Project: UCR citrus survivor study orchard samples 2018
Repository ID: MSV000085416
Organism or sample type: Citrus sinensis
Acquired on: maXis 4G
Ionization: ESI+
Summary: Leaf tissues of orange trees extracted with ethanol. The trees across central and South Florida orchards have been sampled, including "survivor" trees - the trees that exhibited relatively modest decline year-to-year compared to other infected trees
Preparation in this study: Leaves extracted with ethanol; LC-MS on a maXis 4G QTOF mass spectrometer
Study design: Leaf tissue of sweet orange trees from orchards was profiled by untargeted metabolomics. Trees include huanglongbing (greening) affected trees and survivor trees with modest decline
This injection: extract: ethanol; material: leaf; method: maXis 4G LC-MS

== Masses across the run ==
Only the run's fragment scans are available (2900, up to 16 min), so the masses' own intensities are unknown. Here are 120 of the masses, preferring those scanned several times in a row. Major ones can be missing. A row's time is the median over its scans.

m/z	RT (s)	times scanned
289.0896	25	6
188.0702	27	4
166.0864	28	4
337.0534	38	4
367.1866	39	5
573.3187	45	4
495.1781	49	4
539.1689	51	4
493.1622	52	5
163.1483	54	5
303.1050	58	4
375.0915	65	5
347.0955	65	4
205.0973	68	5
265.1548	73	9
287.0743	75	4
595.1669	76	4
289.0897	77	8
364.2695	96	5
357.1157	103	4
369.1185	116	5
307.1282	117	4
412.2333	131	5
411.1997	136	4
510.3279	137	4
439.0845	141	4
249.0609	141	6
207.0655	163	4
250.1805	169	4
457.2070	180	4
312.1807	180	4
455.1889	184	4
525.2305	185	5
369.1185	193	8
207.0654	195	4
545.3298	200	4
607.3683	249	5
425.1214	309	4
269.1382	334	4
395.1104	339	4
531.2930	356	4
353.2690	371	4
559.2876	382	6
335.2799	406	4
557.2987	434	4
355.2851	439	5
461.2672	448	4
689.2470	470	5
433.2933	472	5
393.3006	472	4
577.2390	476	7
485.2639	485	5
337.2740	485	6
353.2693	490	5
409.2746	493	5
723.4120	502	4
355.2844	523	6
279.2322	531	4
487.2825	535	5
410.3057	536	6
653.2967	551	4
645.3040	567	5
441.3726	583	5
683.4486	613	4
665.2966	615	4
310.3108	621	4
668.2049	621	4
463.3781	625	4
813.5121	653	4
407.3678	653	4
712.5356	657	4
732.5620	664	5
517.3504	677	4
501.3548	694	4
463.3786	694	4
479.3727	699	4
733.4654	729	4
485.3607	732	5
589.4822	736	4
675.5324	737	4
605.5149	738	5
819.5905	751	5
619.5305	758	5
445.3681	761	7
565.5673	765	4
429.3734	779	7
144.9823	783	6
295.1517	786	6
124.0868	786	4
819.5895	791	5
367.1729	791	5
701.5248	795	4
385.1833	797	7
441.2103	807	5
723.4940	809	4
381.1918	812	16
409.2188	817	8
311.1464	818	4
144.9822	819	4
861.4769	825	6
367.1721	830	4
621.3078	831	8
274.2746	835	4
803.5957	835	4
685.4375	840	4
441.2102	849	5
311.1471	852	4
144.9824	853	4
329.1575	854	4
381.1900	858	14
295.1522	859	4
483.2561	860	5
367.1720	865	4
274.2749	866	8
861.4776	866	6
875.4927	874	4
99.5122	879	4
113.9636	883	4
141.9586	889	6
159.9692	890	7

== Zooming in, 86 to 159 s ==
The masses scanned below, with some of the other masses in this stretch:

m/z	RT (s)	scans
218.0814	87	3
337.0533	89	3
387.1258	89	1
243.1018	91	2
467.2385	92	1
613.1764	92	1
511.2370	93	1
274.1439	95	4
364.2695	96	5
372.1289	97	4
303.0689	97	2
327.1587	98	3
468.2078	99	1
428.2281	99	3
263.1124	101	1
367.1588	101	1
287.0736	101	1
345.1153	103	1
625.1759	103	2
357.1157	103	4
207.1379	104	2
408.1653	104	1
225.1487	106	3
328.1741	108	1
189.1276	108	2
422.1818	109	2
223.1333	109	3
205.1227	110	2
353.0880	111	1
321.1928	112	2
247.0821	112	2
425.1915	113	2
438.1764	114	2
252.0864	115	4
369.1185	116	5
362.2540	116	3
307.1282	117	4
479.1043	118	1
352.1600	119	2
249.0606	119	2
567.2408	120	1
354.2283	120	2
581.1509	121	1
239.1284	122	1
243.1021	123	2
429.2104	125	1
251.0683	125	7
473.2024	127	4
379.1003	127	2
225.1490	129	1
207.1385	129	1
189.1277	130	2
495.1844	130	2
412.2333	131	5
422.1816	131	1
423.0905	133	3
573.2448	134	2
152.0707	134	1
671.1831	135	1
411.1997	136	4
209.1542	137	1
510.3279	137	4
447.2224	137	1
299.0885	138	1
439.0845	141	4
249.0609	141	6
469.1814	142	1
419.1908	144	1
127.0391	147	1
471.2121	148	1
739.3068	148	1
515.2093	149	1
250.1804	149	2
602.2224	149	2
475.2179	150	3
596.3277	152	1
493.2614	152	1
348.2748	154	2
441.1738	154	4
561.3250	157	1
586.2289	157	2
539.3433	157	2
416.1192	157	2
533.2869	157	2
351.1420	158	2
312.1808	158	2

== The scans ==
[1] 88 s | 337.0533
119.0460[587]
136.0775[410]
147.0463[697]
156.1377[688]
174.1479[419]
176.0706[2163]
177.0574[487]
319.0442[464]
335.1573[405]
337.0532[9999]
No annotation.

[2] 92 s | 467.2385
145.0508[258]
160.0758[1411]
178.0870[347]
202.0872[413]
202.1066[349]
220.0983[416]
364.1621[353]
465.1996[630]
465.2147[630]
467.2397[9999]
Fragments with one fitting formula: 145.0508 C7H5N4+.

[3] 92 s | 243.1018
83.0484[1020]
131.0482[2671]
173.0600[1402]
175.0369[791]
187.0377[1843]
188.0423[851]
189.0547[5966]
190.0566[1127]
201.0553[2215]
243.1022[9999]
C15H15O3+; most likely C15H16O4 as [M+H-H2O]+. No structure assigned. This scan alone may not settle the call. (p = 0.76).
Chance of each structure for C15H16O4 [M+H-H2O]+:
Auraptenol, C=C(C)C(O)Cc1c(OC)ccc2ccc(=O)oc12 (13%)
Micromarin F, COc1ccc2ccc(=O)oc2c1CC=C(C)CO (3%)
not listed (84%)
Peaks:
83.0484 = C5H7O+ (C10H8O2 lost)
131.0482 = C9H7O+ (C6H8O2 lost)
173.0600 = C11H9O2+ (C4H6O lost)
189.0547 = C11H9O3+ (C4H6 lost)
201.0553 = C12H9O3+ (C3H6 lost)
243.1022 = C15H15O3+ (precursor)

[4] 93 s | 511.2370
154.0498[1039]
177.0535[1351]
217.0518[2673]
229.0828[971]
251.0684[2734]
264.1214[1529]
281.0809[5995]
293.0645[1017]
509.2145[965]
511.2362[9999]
No confident match or formula.

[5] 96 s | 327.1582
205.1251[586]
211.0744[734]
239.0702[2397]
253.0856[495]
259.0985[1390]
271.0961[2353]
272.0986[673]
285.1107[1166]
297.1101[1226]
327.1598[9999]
C20H23O4+; most likely C20H22O4 as [M+H]+. No structure assigned. This scan alone may not settle the call. (p = 0.75).
Chance of each structure for C20H22O4 [M+H]+:
Dentatin, C=CC(C)(C)c1c2c(c(OC)c3ccc(=O)oc13)C=CC(C)(C)O2 (30%)
C=CC(C)(C)c1c(OC)c2c(c3ccc(=O)oc13)OC(C)(C)C=C2 (5%)
Dehydrodieugenol, C=CCc1cc(OC)c(O)c(-c2cc(CC=C)cc(OC)c2O)c1 (5%)
not listed (60%)
Peaks:
211.0744 = C14H11O2+ (C6H12O2 lost)
239.0702 = C15H11O3+ (C5H12O lost)
253.0856 = C16H13O3+ (C4H10O lost)
271.0961 = C16H15O4+ (C4H8 lost)
285.1107 = C17H17O4+ (C3H6 lost)
327.1598 = C20H23O4+ (precursor)

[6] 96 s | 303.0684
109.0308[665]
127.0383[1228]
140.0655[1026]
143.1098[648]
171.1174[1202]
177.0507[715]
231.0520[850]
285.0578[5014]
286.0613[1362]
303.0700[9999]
Losses from the precursor: H2O to 285.0578.

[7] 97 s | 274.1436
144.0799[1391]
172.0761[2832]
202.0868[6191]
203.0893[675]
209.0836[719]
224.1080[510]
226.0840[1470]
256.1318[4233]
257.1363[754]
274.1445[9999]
C16H20NO3+; most likely C16H19NO3 as [M+H]+. No structure assigned. (p = 0.78).
Chance of each structure:
Edulinine, COc1c(CC(O)C(C)(C)O)c(=O)n(C)c2ccccc12 as [M+H-H2O]+ (8%)
Orijanone, COc1c(CC(=O)C(C)C)c(=O)n(C)c2ccccc12 as [M+H]+ (7%)
COc1c2c(nc3c(C)cccc13)OC(C(C)(C)O)C2 as [M+H]+ (in silico) (4%)
COc1c(CC2OC2(C)C)c(=O)n(C)c2ccccc12 as [M+H]+ (4%)
not listed (77%)
Peaks:
144.0799 = C10H10N+ (C6H10O3 lost)
172.0761 = C11H10NO+ (C5H10O2 lost)
202.0868 = C12H12NO2+ (C4H8O lost)
209.0836 = C14H11NO+•
224.1080 = C15H14NO+
256.1318 = C16H18NO2+ (H2O lost)
274.1445 = C16H20NO3+ (precursor)

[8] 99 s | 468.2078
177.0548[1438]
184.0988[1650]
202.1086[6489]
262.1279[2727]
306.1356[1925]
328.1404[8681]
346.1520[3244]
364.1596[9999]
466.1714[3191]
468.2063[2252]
Not annotated.

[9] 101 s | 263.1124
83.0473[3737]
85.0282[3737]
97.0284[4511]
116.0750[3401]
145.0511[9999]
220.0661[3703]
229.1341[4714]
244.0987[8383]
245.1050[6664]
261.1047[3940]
Best ion formula, uncertain: C11H19O7+. Some main peaks are unassigned, so the spectrum may be mixed.

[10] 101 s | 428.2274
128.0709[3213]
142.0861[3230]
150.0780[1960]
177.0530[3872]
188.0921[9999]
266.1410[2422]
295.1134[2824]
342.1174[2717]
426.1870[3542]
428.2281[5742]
Fragments with one fitting formula: 128.0709 C6H10NO2+.

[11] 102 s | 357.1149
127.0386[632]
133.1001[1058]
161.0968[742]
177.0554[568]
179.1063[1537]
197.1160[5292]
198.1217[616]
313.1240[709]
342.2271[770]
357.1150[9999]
Best ion formula, uncertain: C14H22NaO9+. This scan alone may not settle the call.

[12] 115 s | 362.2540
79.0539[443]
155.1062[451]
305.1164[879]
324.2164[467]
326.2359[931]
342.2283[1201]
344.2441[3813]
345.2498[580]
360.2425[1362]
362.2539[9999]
Best ion formula, uncertain: C18H36NO6+.

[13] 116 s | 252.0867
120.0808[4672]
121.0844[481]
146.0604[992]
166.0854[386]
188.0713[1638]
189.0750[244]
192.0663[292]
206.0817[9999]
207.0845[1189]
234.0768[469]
Likely n-carboxyacetyl-d-phenylalanine, O=C(O)CC(=O)NC(Cc1ccccc1)C(=O)O (C12H13NO5, [M+H]+). (p = 0.74).
Chance of each structure for C12H13NO5 [M+H]+:
n-carboxyacetyl-d-phenylalanine, O=C(O)CC(=O)NC(Cc1ccccc1)C(=O)O (74%)
not listed (26%)
Peaks:
120.0808 = C8H10N+ phenylalanine immonium
146.0604 = C9H8NO+ (C3H6O4 lost)
188.0713 = C11H10NO2+ (CH2O2 + H2O lost)
206.0817 = C11H12NO3+ (CH2O2 lost)
234.0768 = C12H12NO4+ (H2O lost)

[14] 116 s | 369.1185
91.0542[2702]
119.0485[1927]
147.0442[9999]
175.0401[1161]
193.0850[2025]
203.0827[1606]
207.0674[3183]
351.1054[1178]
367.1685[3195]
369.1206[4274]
C17H21O9+; most likely C17H20O9 as [M+H]+. No structure assigned. This scan alone may not settle the call. (p = 0.76).
Peaks:
91.0542 = C7H7+
119.0485 = C8H7O+
147.0442 = C9H7O2+
193.0850 = C11H13O3+ (C6H8O6 lost)
369.1206 = C17H21O9+ (precursor)

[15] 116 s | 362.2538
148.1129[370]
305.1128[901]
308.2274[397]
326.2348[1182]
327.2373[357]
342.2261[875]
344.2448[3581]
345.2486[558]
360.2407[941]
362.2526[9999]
Best ion formula, uncertain: C18H36NO6+. This scan alone may not settle the call.

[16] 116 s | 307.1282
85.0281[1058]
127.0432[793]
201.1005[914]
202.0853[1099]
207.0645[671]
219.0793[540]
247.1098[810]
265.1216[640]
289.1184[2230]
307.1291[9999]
Best ion formula, uncertain: C15H19N2O5+.

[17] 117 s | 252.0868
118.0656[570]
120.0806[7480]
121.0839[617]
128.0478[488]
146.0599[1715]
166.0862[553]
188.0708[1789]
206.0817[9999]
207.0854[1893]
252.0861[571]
Likely n-carboxyacetyl-d-phenylalanine, O=C(O)CC(=O)NC(Cc1ccccc1)C(=O)O (C12H13NO5, [M+H]+). (p = 0.74). Likely class: Carboxylic acids and derivatives.
Chance of each structure for C12H13NO5 [M+H]+:
n-carboxyacetyl-d-phenylalanine, O=C(O)CC(=O)NC(Cc1ccccc1)C(=O)O (74%)
not listed (26%)
Peaks:
118.0656 = C8H8N+ (C4H6O5 lost)
120.0806 = C8H10N+ phenylalanine immonium
146.0599 = C9H8NO+ (C3H6O4 lost)
166.0862 = C9H12NO2+ (piece *NC(Cc1ccccc1)C(=O)O)
188.0708 = C11H10NO2+ (CH2O2 + H2O lost)
206.0817 = C11H12NO3+ (CH2O2 lost)
252.0861 = C12H14NO5+ (precursor)

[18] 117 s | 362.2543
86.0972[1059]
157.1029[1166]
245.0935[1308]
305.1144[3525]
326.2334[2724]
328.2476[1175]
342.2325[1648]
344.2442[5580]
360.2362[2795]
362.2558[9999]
Best ion formula, uncertain: C18H36NO6+. This scan alone may not settle the call.

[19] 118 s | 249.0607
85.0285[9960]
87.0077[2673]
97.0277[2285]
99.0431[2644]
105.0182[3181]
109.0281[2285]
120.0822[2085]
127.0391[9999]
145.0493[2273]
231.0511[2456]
Formula candidates: C9H13O8+, score 0.90; C10H9N4O4+, score 0.09. If right, neutral C9H12O8, [M+H]+. Assuming C9H13O8+: peaks explained: 231.0511 C9H11O7+, 145.0493 C6H9O4+, 127.0391 C6H7O3+, 109.0281 C6H5O2+, 105.0182 C3H5O4+, 99.0431 C5H7O2+, 97.0277 C5H5O2+, 87.0077 C3H3O3+, 85.0285 C4H5O2+. Losses from the precursor: H2O to 231.0511, C6H10O5 to 87.0077.

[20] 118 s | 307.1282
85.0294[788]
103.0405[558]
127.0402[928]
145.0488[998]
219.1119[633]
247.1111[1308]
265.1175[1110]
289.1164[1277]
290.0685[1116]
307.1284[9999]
Best ion formula, uncertain: C15H19N2O5+. This scan alone may not settle the call.

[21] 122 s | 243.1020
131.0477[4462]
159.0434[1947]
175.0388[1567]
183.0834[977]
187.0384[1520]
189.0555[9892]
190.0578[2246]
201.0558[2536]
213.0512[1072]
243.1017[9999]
Composition C15H15O3+; not identified further. This scan alone may not settle the call. (p = 0.98).
Chance of each structure for C15H16O4 [M+H-H2O]+:
Auraptenol, C=C(C)C(O)Cc1c(OC)ccc2ccc(=O)oc12 (17%)
not listed (83%)
Peaks:
159.0434 = C10H7O2+ (C5H8O lost)
175.0388 = C10H7O3+ (C5H8 lost)
187.0384 = C11H7O3+ (C4H8 lost)
189.0555 = C11H9O3+ (C4H6 lost)
243.1017 = C15H15O3+ (precursor)

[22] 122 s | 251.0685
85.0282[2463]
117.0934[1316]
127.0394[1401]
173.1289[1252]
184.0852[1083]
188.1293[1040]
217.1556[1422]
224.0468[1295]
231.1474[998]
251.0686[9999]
Fragments with one fitting formula: 127.0394 C6H7O3+, 85.0282 C4H5O2+.

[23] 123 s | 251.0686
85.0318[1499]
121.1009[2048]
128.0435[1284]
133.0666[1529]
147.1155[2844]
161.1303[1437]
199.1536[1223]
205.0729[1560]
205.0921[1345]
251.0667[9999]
Best ion formula, uncertain: C14H12NaO3+. Some main peaks are unassigned, so the spectrum may be mixed.

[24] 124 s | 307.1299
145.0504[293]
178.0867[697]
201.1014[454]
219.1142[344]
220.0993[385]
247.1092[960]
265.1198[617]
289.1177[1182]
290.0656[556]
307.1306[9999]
Best ion formula, uncertain: C15H19N2O5+. This scan alone may not settle the call.

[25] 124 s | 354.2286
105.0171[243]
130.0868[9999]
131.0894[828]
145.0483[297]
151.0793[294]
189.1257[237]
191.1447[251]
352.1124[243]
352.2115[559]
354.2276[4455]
Best ion formula, uncertain: C19H32NO5+. This scan alone may not settle the call. (p = 0.82).
Chance of each structure for C19H31NO5 [M+H]+:
CCC1(OC(=O)C2CCN(C(=O)OC3(C)CCCC3)CC2)CCCO1 (10%)
not listed (90%)
Peaks:
130.0868 = C6H12NO2+
354.2276 = C19H32NO5+ (precursor)

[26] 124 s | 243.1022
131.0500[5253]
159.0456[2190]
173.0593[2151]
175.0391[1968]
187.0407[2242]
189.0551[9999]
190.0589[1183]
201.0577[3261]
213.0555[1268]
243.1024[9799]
Composition C15H15O3+; not identified further. This scan alone may not settle the call. (p = 0.97).
Chance of each structure for C15H16O4 [M+H-H2O]+:
Auraptenol, C=C(C)C(O)Cc1c(OC)ccc2ccc(=O)oc12 (17%)
not listed (83%)
Peaks:
131.0500 = C9H7O+ (C6H8O2 lost)
173.0593 = C11H9O2+ (C4H6O lost)
175.0391 = C10H7O3+ (C5H8 lost)
189.0551 = C11H9O3+ (C4H6 lost)
213.0555 = C13H9O3+ (C2H6 lost)
243.1024 = C15H15O3+ (precursor)

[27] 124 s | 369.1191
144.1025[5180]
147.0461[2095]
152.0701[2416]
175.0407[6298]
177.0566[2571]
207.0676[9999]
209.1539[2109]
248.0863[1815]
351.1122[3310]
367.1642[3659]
Losses from the precursor: C6H10O5 to 207.0676. Fragments with one fitting formula: 144.1025 C7H14NO2+.

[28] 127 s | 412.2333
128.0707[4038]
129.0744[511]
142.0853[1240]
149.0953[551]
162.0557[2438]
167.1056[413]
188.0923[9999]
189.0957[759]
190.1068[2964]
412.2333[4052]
Best ion formula, uncertain: C21H34NO7+. This scan alone may not settle the call. (p = 0.72).
Chance of each structure for C21H33NO7 [M+H]+:
C=C(CC(=O)OCCCCCCCC)C(=O)OC(C)C(=O)N1CCCC1C(=O)O (9%)
C=C(CC(=O)OCCCCCCCC)C(=O)OC(C)C(=O)OC(=O)C1CCCN1 (3%)
not listed (88%)
Peaks:
128.0707 = C6H10NO2+
142.0853 = C7H12NO2+
149.0953 = C10H13O+
162.0557 = C9H8NO2+
188.0923 = C8H14NO4+
190.1068 = C8H16NO4+
412.2333 = C21H34NO7+ (precursor)

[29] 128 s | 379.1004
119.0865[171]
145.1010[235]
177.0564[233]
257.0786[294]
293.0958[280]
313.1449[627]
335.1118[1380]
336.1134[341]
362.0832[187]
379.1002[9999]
Best ion formula, uncertain: C16H20NaO9+.

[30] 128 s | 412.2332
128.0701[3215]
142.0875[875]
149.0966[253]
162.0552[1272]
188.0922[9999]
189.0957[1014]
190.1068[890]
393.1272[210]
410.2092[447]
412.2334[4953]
Best ion formula, uncertain: C21H34NO7+. This scan alone may not settle the call. (p = 0.68).
Chance of each structure for C21H33NO7 [M+H]+:
C=C(CC(=O)OCCCCCCCC)C(=O)OC(C)C(=O)N1CCCC1C(=O)O (9%)
C=C(CC(=O)OCCCCCCCC)C(=O)OC(C)C(=O)OC(=O)C1CCCN1 (3%)
not listed (88%)
Peaks:
128.0701 = C6H10NO2+
162.0552 = C9H8NO2+
188.0922 = C8H14NO4+
190.1068 = C8H16NO4+
412.2334 = C21H34NO7+ (precursor)

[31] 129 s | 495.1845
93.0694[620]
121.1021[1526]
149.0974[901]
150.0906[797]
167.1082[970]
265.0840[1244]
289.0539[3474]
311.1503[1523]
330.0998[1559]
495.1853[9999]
C22H32NaO11+; most likely C22H32O11 as [M+Na]+. No structure assigned. This scan alone may not settle the call. (p = 0.89).
Peaks:
93.0694 = C7H9+
121.1021 = C9H13+
311.1503 = C16H23O6+ (C6H9NaO5 lost)
495.1853 = C22H32NaO11+ (precursor)

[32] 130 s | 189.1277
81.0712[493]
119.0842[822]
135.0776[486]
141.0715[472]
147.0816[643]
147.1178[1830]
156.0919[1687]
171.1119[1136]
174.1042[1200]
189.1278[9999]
Composition C13H17O+; not identified further. This scan alone may not settle the call.

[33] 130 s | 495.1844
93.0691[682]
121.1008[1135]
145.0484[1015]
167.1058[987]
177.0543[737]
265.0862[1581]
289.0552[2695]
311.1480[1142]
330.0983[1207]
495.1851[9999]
C22H32NaO11+; most likely C22H32O11 as [M+Na]+. No structure assigned. This scan alone may not settle the call. (p = 0.89).
Peaks:
93.0691 = C7H9+
121.1008 = C9H13+
167.1058 = C10H15O2+
177.0543 = C10H9O3+
265.0862 = C17H13O3+
289.0552 = C11H13O9+
495.1851 = C22H32NaO11+ (precursor)

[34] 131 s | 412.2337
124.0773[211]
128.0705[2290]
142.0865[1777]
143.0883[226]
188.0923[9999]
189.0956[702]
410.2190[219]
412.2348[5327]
Best ion formula, uncertain: C21H34NO7+. This scan alone may not settle the call. (p = 0.78).
Chance of each structure for C21H33NO7 [M+H]+:
C=C(CC(=O)OCCCCCCCC)C(=O)OC(C)C(=O)N1CCCC1C(=O)O (10%)
C=C(CC(=O)OCCCCCCCC)C(=O)OC(C)C(=O)OC(=O)C1CCCN1 (3%)
not listed (87%)
Peaks:
128.0705 = C6H10NO2+
142.0865 = C7H12NO2+
188.0923 = C8H14NO4+
412.2348 = C21H34NO7+ (precursor)

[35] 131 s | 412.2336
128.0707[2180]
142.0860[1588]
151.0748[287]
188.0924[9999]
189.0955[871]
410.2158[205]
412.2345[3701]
Best ion formula, uncertain: C21H34NO7+. This scan alone may not settle the call. (p = 0.78).
Chance of each structure for C21H33NO7 [M+H]+:
C=C(CC(=O)OCCCCCCCC)C(=O)OC(C)C(=O)N1CCCC1C(=O)O (10%)
C=C(CC(=O)OCCCCCCCC)C(=O)OC(C)C(=O)OC(=O)C1CCCN1 (3%)
not listed (87%)
Peaks:
128.0707 = C6H10NO2+
142.0860 = C7H12NO2+
188.0924 = C8H14NO4+
412.2345 = C21H34NO7+ (precursor)

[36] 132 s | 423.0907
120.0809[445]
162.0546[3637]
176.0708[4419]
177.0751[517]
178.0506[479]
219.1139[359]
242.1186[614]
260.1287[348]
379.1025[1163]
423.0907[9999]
Formula candidates: C13H20N4O10P+, score 0.23. Losses from the precursor: CO2 to 379.1025. Fragments with one fitting formula: 120.0809 C8H10N+.

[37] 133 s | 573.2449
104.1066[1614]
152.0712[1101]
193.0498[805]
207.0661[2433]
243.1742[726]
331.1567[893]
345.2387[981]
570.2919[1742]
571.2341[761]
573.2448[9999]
Best ion formula, uncertain: C29H37N2O10+. This scan alone may not settle the call. (p = 0.73).
Peaks:
104.1066 = C5H14NO+
152.0712 = C8H10NO2+
193.0498 = C10H9O4+
207.0661 = C11H11O4+
243.1742 = C17H23O+
331.1567 = C22H21NO2+•
573.2448 = C29H37N2O10+ (precursor)

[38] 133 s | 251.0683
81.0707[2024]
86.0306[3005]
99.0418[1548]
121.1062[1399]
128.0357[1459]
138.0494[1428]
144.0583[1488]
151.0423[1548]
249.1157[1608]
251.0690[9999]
Best ion formula, uncertain: C14H12NaO3+.

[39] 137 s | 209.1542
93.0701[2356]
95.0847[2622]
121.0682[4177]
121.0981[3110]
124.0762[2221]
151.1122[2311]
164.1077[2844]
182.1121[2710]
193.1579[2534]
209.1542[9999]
Best ion formula, uncertain: C13H21O2+. Some main peaks are unassigned, so the spectrum may be mixed.

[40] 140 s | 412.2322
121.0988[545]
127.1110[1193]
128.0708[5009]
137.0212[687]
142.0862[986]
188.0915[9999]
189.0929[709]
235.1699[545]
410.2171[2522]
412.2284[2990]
Best ion formula, uncertain: C21H34NO7+. This scan alone may not settle the call. (p = 0.70).
Chance of each structure for C21H33NO7 [M+H]+:
C=C(CC(=O)OCCCCCCCC)C(=O)OC(C)C(=O)N1CCCC1C(=O)O (9%)
C=C(CC(=O)OCCCCCCCC)C(=O)OC(C)C(=O)OC(=O)C1CCCN1 (3%)
not listed (88%)
Peaks:
127.1110 = C8H15O+
128.0708 = C6H10NO2+
142.0862 = C7H12NO2+
188.0915 = C8H14NO4+
235.1699 = C15H23O2+ (C6H11NO5 lost)
412.2284 = C21H34NO7+ (precursor)

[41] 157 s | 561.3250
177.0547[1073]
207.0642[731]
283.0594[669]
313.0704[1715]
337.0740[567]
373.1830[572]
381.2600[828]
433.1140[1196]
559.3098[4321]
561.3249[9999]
Losses from the precursor: C6H12O6 to 381.2600.

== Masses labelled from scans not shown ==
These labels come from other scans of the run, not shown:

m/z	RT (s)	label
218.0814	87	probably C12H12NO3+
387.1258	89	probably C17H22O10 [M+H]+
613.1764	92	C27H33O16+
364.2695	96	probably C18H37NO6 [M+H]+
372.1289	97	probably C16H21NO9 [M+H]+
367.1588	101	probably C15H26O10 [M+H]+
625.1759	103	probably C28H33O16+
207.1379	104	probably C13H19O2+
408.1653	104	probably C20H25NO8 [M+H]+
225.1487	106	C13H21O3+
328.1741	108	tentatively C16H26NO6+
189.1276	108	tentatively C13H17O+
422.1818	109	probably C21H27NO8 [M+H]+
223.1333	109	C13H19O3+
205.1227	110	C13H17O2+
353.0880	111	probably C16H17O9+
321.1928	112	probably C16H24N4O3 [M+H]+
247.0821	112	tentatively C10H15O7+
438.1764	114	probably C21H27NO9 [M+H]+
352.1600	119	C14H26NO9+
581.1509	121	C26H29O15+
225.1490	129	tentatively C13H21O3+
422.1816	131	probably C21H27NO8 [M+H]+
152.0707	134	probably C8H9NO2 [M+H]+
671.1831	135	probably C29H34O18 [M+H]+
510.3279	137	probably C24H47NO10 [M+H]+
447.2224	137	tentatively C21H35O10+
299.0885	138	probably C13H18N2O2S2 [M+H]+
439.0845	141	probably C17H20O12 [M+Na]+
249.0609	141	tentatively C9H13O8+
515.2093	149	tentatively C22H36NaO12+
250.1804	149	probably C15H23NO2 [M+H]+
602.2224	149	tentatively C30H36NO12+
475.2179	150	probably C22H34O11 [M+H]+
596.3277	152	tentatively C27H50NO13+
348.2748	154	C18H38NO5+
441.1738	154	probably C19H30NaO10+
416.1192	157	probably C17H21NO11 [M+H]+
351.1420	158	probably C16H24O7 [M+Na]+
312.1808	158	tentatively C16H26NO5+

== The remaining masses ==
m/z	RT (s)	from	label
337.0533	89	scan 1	unknown
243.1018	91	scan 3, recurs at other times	probably C15H16O4 [M+H-H2O]+ (perhaps background, or a peak's tail)
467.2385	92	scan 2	unknown
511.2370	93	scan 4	unknown
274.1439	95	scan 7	probably C16H19NO3 [M+H]+
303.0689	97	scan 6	unknown
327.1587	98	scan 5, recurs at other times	probably C20H22O4 [M+H]+ (perhaps background, or a peak's tail)
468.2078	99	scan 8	unknown
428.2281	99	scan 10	unknown
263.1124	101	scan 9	tentatively C11H19O7+ (the spectrum may be mixed)
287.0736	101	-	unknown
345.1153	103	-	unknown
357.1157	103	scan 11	tentatively C14H22NaO9+
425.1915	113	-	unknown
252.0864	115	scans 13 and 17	likely n-carboxyacetyl-d-phenylalanine, C12H13NO5 [M+H]+
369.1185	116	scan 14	probably C17H20O9 [M+H]+
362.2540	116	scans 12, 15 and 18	tentatively C18H36NO6+
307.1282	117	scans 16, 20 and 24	tentatively C15H19N2O5+
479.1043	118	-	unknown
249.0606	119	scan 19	unknown
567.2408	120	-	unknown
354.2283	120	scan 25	tentatively C19H32NO5+
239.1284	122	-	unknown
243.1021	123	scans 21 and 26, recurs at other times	probably C15H15O3+ (perhaps background, or a peak's tail)
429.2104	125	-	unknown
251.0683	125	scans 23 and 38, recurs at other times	tentatively C14H12NaO3+ (the spectrum may be mixed) (perhaps background, or a peak's tail)
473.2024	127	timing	probably [M+H]+ of the molecule that gives 495.1844 (C22H32O11)
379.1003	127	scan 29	tentatively C16H20NaO9+
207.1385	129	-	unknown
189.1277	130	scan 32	probably C13H17O+
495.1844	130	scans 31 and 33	probably C22H32O11 [M+Na]+
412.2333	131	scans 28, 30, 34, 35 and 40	tentatively C21H34NO7+
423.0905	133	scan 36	unknown
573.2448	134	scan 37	tentatively C29H37N2O10+
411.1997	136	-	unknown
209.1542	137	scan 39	tentatively C13H21O2+ (the spectrum may be mixed)
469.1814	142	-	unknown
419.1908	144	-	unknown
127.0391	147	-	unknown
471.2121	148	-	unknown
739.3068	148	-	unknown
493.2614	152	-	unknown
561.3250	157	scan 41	unknown
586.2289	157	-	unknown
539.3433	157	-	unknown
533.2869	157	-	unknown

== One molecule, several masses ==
- At 130 s, 2 masses probably come from one molecule, C22H32O11: 495.1844 [M+Na]+ and 473.2024 [M+H]+.